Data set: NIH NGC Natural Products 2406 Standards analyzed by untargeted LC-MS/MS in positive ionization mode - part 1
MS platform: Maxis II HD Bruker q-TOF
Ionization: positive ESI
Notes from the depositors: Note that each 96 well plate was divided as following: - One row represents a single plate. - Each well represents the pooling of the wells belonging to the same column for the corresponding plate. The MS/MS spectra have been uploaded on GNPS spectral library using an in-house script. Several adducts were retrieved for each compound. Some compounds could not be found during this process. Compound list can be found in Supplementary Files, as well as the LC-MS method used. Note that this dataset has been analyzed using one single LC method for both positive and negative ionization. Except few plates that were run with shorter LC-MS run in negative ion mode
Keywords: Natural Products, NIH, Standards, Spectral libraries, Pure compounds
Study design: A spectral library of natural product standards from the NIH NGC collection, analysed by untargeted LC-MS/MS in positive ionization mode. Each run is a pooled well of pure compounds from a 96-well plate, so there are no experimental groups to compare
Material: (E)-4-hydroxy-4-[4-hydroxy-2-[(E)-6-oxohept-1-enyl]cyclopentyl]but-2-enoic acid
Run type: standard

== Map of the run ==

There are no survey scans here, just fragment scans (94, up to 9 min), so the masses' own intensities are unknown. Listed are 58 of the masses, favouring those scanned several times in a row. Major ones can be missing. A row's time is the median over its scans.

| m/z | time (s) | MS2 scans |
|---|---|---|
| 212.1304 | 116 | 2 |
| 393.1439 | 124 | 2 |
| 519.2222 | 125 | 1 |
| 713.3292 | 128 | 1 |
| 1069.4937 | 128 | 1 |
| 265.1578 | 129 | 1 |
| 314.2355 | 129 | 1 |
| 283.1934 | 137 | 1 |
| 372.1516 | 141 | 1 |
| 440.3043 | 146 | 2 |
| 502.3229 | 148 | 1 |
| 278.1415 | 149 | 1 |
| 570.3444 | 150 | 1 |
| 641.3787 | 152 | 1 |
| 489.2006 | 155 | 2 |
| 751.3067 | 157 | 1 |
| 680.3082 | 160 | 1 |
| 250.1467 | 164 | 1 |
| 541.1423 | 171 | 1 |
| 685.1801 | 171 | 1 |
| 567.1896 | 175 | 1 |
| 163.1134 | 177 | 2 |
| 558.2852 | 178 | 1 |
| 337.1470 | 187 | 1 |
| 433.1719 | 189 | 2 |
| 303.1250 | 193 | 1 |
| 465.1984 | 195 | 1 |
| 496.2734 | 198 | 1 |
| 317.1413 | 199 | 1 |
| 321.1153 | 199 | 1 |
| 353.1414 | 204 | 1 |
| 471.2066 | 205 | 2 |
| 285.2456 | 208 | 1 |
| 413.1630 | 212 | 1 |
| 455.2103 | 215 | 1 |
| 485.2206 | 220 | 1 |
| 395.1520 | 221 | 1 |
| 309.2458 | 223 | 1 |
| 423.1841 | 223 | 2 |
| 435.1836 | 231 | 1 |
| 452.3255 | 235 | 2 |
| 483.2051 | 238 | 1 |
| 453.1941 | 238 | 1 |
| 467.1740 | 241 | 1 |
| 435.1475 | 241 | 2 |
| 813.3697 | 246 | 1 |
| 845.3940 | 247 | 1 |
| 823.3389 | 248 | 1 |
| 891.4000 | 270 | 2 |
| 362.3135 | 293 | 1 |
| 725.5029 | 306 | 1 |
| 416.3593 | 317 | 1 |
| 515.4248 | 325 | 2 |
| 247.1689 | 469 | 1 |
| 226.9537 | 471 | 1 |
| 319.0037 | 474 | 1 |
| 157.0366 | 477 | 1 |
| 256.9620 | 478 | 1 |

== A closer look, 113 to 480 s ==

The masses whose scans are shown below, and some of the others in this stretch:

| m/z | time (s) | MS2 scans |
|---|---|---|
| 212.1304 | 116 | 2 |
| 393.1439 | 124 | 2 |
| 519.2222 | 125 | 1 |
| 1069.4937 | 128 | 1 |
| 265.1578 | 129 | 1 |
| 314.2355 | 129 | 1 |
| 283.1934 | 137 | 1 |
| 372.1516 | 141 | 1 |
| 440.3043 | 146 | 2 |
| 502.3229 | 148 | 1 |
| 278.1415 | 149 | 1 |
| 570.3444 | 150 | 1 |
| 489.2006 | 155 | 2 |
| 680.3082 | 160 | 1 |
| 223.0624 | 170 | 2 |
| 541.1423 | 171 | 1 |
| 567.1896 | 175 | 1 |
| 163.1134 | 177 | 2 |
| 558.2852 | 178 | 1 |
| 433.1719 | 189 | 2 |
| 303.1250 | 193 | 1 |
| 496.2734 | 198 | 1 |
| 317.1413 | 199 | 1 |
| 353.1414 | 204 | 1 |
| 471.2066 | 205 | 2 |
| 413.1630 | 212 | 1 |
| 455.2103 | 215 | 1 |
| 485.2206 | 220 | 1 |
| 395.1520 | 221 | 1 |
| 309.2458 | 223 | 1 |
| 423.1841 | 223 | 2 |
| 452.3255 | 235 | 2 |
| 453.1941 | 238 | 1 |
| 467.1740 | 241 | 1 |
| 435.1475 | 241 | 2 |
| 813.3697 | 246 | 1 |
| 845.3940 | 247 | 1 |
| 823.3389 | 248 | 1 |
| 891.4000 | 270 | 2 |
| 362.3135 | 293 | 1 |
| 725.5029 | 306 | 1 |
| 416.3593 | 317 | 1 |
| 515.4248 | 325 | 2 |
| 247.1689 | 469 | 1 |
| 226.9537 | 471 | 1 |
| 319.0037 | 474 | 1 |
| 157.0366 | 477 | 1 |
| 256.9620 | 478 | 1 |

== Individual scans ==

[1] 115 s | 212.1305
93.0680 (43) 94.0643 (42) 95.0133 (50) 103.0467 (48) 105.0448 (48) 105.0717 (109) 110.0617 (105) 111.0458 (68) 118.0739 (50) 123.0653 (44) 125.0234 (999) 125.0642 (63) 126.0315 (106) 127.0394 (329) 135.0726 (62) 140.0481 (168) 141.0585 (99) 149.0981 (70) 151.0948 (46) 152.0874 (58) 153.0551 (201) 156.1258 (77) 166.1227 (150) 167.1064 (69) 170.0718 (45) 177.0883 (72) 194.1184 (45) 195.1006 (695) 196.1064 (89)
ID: Tentative composition C11H18NO3+. A better scan would help confirm this.

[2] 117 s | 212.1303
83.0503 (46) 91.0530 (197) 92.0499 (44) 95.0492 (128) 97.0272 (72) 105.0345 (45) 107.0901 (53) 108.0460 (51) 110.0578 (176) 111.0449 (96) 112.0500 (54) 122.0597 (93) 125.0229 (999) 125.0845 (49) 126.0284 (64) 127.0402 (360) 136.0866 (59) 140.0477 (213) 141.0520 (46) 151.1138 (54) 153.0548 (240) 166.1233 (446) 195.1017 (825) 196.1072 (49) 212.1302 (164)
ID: Assigned ions: 195.1017 C11H15O3+, 166.1233 C10H16NO+, 125.0229 C6H5O3+. Tentative composition C11H18NO3+.

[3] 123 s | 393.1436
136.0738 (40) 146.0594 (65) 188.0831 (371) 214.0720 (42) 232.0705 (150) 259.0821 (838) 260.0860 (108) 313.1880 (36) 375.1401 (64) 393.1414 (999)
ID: C17H21N4O7+; most likely C17H20N4O7 as [M+H]+. No structure assigned. Class: Pteridines and derivatives.

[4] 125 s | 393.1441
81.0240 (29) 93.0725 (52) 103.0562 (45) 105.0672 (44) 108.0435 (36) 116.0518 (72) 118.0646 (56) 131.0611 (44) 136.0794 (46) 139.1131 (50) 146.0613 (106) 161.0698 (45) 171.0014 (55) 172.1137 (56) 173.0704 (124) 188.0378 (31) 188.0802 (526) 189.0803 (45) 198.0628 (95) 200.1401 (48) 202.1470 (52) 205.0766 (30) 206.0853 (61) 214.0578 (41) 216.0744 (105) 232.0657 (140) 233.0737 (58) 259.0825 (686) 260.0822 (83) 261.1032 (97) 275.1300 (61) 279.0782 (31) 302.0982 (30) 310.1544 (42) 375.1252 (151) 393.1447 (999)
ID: Assigned product ions: 188.0802 C10H10N3O+, 173.0704 C10H9N2O+, 146.0613 C9H8NO+. Tentative composition C17H21N4O7+. Class: Pteridines and derivatives.
Structure candidates for C17H20N4O7 [M+H]+, most likely first: Cc1cc2nc3c(=O)[nH]c(=O)nc-3n(CC(O)C(O)C(O)CO)c2cc1CO (19%) | Riboflavol, Cc1cc2nc3c(=O)n(O)c(=O)nc-3n(CC(O)C(O)C(O)CO)c2cc1C (10%) | COc1cc2c(cc1C)nc1c(=O)[nH]c(=O)nc-1n2CC(O)C(O)C(O)CO (8%) | not listed (63%)

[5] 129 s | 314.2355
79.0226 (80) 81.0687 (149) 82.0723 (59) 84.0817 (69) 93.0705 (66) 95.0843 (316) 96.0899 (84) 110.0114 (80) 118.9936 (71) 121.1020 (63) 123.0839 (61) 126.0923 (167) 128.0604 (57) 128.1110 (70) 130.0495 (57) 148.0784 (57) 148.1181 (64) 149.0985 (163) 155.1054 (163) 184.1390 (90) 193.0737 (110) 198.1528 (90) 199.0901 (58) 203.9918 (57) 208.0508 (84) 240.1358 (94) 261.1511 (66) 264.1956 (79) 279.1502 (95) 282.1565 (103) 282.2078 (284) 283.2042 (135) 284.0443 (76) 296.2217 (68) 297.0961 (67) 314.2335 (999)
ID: Assigned product ions: 282.2078 C16H28NO3+, 95.0843 C7H11+. Tentative composition C17H32NO4+.

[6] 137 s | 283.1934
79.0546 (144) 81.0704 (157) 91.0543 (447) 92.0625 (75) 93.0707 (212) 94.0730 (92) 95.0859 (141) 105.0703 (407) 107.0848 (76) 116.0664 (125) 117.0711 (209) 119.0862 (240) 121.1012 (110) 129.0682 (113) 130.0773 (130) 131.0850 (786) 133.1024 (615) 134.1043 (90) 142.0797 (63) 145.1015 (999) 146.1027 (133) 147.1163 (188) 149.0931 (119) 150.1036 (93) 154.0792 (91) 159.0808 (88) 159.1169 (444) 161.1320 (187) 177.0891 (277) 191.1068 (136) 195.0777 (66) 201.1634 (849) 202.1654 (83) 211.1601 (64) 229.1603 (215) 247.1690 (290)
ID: Assigned ions: 201.1634 C15H21+, 145.1015 C11H13+, 133.1024 C10H13+, 131.0850 C10H11+. Tentative composition C16H27O4+.

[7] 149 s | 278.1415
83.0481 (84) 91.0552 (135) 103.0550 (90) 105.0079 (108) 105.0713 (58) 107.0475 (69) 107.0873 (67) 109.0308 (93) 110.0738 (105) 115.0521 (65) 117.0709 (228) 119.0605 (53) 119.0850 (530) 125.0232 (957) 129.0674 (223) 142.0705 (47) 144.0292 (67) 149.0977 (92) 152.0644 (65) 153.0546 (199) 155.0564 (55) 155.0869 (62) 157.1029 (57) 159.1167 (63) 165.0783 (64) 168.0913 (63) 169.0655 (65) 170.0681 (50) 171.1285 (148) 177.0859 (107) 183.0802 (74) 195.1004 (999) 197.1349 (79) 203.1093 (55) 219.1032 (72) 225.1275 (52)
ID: Assigned ions: 195.1004 C11H15O3+, 125.0232 C6H5O3+. Tentative composition C15H20NO4+.

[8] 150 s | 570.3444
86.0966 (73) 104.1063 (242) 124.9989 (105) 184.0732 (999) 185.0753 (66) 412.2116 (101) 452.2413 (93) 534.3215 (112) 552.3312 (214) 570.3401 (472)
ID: Fragments: 184.0732 C5H15NO4P+, 104.1063 C5H14NO+. Tentatively the lipid LPC 18:1;O3 (C26H52NO10P, [M+H]+).

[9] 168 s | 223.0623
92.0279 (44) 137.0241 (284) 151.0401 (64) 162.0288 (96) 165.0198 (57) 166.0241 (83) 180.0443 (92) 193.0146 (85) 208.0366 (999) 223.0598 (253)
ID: Assigned product ions: 193.0146 C9H5O5+, 165.0198 C8H5O4+, 151.0401 C8H7O3+, 137.0241 C7H5O3+. Tentative composition C11H11O5+.
Structure candidates for C11H10O5 [M+H]+, most likely first: reticulol, COc1c(O)cc2cc(C)oc(=O)c2c1O (14%) | not listed (86%)

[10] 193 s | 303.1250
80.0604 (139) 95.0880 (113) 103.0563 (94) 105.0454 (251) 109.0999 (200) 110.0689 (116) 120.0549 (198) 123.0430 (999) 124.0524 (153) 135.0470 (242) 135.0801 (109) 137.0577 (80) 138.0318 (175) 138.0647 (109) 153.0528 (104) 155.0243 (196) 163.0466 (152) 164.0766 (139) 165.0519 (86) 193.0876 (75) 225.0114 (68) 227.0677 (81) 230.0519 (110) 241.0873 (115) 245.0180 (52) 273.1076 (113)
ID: Assigned ions: 241.0873 C15H13O3+, 123.0430 C7H7O2+, 109.0999 C8H13+. Tentative composition C17H19O5+.

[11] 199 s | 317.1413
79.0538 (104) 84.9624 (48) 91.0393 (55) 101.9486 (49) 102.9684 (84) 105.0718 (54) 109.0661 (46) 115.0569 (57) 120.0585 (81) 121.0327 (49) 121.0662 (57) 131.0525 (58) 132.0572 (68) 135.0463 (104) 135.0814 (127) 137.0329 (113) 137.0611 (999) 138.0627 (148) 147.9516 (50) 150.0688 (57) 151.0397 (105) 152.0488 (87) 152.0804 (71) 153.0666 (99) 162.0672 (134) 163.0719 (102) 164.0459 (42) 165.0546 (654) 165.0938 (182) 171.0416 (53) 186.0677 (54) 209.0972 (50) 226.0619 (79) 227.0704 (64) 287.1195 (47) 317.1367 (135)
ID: Assigned product ions: 165.0546 C9H9O3+, 137.0611 C8H9O2+. Tentative composition C18H21O5+.

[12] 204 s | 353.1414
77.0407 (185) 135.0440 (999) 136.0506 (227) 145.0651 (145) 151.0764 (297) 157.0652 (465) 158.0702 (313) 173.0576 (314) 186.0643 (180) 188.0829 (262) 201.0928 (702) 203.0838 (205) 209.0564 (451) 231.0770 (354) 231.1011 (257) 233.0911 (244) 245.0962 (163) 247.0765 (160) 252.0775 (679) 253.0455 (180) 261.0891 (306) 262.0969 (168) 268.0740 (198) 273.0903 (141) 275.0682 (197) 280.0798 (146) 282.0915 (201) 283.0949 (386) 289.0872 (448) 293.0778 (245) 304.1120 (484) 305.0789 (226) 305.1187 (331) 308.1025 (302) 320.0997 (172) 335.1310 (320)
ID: Fragments: 305.1187 C20H17O3+, 289.0872 C19H13O3+, 283.0949 C17H15O4+, 201.0928 C13H13O2+, 157.0652 C11H9O+, 135.0440 C8H7O2+. Tentatively Planinin, COc1ccc(C2OCC3C(c4ccc5c(c4)OCO5)OCC23)cc1OC or a related isomer (C21H22O6, [M+H-H2O]+).
Structure candidates for C21H22O6 [M+H-H2O]+, most likely first: Planinin, COc1ccc(C2OCC3C(c4ccc5c(c4)OCO5)OCC23)cc1OC (40%) | not listed (60%)

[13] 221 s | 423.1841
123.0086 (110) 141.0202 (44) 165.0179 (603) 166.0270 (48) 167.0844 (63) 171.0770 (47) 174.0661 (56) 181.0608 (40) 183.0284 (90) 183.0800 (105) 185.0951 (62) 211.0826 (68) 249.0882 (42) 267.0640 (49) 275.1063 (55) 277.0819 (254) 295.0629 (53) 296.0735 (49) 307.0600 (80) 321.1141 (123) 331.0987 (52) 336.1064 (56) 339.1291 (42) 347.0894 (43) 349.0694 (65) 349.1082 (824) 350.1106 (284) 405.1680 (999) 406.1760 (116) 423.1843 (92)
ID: Peaks explained: 405.1680 C25H25O5+, 349.1082 C21H17O5+, 321.1141 C20H17O4+, 165.0179 C8H5O4+. Tentative composition C25H27O6+.
Structure candidates for C25H26O6 [M+H]+, most likely first: Euchrenone b7, CC(C)(O)CCc1c2c(c3occ(-c4ccc(O)cc4)c(=O)c3c1O)C=CC(C)(C)O2 (5%) | yinyanghuo B, C=C(C)C(O)Cc1cc(-c2cc(=O)c3c(O)cc(O)cc3o2)cc(CC=C(C)C)c1O (5%) | not listed (90%)

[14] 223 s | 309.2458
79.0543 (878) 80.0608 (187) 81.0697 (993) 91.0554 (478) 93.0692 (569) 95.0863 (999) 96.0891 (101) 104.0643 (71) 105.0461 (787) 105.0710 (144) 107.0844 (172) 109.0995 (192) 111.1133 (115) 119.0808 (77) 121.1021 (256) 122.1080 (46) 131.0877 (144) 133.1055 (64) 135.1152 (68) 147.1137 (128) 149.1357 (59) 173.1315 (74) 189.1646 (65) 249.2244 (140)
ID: Peaks explained: 95.0863 C7H11+, 81.0697 C6H9+, 79.0543 C6H7+. Tentative composition C19H33O3+.

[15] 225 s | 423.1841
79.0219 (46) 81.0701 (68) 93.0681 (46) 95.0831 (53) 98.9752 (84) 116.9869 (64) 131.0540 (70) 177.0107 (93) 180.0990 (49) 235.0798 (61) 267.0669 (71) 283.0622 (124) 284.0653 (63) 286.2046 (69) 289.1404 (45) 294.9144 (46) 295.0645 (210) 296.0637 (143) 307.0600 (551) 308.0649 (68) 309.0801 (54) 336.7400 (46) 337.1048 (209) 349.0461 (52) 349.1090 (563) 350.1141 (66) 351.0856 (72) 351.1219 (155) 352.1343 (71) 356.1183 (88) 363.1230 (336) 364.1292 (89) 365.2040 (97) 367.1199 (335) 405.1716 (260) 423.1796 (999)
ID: Fragments: 367.1199 C21H19O6+, 363.1230 C22H19O5+, 349.1090 C21H17O5+, 307.0600 C18H11O5+. Tentative composition C25H27O6+.
Structure candidates for C25H26O6 [M+H]+, most likely first: Lupinisoflavone G, CC(C)=CCc1cc(-c2coc3cc4c(c(O)c3c2=O)CC(C(C)(C)O)O4)ccc1O (5%) | yinyanghuo B, C=C(C)C(O)Cc1cc(-c2cc(=O)c3c(O)cc(O)cc3o2)cc(CC=C(C)C)c1O (4%) | CC(C)=CCc1c2c(c(O)c3c(=O)c(-c4ccc(O)cc4)coc13)CC(C(C)(C)O)O2 (3%) | not listed (88%)

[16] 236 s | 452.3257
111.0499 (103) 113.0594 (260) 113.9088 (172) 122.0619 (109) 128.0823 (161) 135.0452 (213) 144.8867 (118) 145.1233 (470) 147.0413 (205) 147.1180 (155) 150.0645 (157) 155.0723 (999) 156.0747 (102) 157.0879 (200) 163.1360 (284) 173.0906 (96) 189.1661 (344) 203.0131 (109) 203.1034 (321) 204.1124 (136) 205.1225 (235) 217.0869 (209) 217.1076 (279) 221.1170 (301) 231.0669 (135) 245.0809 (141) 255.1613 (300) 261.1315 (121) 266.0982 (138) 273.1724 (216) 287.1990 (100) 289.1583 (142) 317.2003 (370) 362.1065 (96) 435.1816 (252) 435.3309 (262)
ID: The ion is C22H46NO8+. A better scan would help confirm this.

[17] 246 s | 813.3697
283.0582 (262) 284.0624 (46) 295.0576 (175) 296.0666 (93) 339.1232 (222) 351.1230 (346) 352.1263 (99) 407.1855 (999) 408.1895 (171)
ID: Fragments: 407.1855 C25H27O5+, 351.1230 C21H19O5+, 339.1232 C20H19O5+, 283.0582 C16H11O5+. Tentative composition C50H53O10+.

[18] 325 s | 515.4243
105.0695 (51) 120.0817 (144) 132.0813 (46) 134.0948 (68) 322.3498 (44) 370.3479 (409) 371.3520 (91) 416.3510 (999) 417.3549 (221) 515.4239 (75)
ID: Assigned product ions: 416.3510 C27H46NO2+, 370.3479 C26H44N+. Tentative composition C32H55N2O3+.
Structure candidates for C32H54N2O3 [M+H]+, most likely first: CCCCCCCCC=CCCCCCCCCN(C(=O)C(N)C(C)C)C(Cc1ccccc1)C(=O)O (in silico) (6%) | CCCCCCCCC=CCCCCCCCCNC(Cc1ccccc1)C(=O)NC(C(=O)O)C(C)C (in silico) (4%) | not listed (90%)

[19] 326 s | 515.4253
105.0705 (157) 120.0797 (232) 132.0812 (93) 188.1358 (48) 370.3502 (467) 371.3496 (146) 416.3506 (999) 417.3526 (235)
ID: Fragments: 416.3506 C27H46NO2+, 370.3502 C26H44N+, 120.0797 C8H10N+, 105.0705 C8H9+. Tentative composition C32H55N2O3+.
Structure candidates for C32H54N2O3 [M+H]+, most likely first: CCCCCCCCC=CCCCCCCCCN(C(=O)C(N)C(C)C)C(Cc1ccccc1)C(=O)O (in silico) (6%) | CCCCCCCCC=CCCCCCCCCNC(Cc1ccccc1)C(=O)NC(C(=O)O)C(C)C (in silico) (4%) | not listed (90%)

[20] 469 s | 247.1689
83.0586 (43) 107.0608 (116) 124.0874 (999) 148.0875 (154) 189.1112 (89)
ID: Peaks explained: 148.0875 C8H10N3+, 124.0874 C6H10N3+. Tentative composition C12H19N6+.

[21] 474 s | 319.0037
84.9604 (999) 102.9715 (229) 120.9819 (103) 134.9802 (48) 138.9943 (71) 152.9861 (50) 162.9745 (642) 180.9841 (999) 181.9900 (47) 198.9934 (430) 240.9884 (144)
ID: Likely inorganic or metal-containing ion.

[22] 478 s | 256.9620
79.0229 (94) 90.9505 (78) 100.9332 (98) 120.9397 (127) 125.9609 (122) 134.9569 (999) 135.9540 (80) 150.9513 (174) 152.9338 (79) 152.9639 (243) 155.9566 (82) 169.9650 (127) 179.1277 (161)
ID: Likely inorganic or metal-containing ion.

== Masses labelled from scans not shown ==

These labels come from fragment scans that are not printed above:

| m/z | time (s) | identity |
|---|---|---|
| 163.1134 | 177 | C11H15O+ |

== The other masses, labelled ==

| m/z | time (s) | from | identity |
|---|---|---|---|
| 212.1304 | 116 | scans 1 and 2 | tentatively C11H18NO3+ |
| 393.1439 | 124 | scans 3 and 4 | probably C17H20N4O7 [M+H]+ |
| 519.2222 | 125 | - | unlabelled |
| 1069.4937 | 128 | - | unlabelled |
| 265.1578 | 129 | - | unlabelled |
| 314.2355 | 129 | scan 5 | tentatively C17H32NO4+ |
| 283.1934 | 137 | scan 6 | tentatively C16H27O4+ |
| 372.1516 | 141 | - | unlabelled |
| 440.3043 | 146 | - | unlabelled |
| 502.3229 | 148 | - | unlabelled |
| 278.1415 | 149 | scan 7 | tentatively C15H20NO4+ |
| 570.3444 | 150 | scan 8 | tentatively LPC 18:1;O3, C26H52NO10P [M+H]+ |
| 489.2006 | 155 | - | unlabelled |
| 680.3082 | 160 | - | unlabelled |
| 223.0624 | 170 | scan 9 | tentatively C11H11O5+ |
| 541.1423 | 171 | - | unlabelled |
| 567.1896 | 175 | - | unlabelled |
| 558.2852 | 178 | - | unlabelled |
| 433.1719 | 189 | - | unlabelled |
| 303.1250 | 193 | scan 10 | tentatively C17H19O5+ |
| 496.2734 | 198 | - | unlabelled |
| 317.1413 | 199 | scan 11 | tentatively C18H21O5+ |
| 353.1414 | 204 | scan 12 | tentatively Planinin or an isomer, C21H22O6 [M+H-H2O]+ |
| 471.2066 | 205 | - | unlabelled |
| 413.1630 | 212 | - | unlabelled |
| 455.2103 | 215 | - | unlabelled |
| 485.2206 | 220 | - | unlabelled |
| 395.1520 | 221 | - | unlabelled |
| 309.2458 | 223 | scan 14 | tentatively C19H33O3+ |
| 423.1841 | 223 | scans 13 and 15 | tentatively C25H27O6+ |
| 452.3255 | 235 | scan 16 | probably C22H46NO8+ |
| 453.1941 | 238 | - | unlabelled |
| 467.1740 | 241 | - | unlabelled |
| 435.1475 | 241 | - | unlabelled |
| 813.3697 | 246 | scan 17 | tentatively C50H53O10+ |
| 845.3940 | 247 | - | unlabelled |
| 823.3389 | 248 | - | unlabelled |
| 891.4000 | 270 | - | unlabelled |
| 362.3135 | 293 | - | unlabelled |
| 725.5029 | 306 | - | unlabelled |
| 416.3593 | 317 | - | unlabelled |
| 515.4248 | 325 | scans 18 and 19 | tentatively C32H55N2O3+ |
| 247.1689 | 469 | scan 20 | tentatively C12H19N6+ |
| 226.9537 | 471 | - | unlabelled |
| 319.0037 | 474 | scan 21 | probably an inorganic or metal-containing ion |
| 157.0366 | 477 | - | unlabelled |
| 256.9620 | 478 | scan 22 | probably an inorganic or metal-containing ion |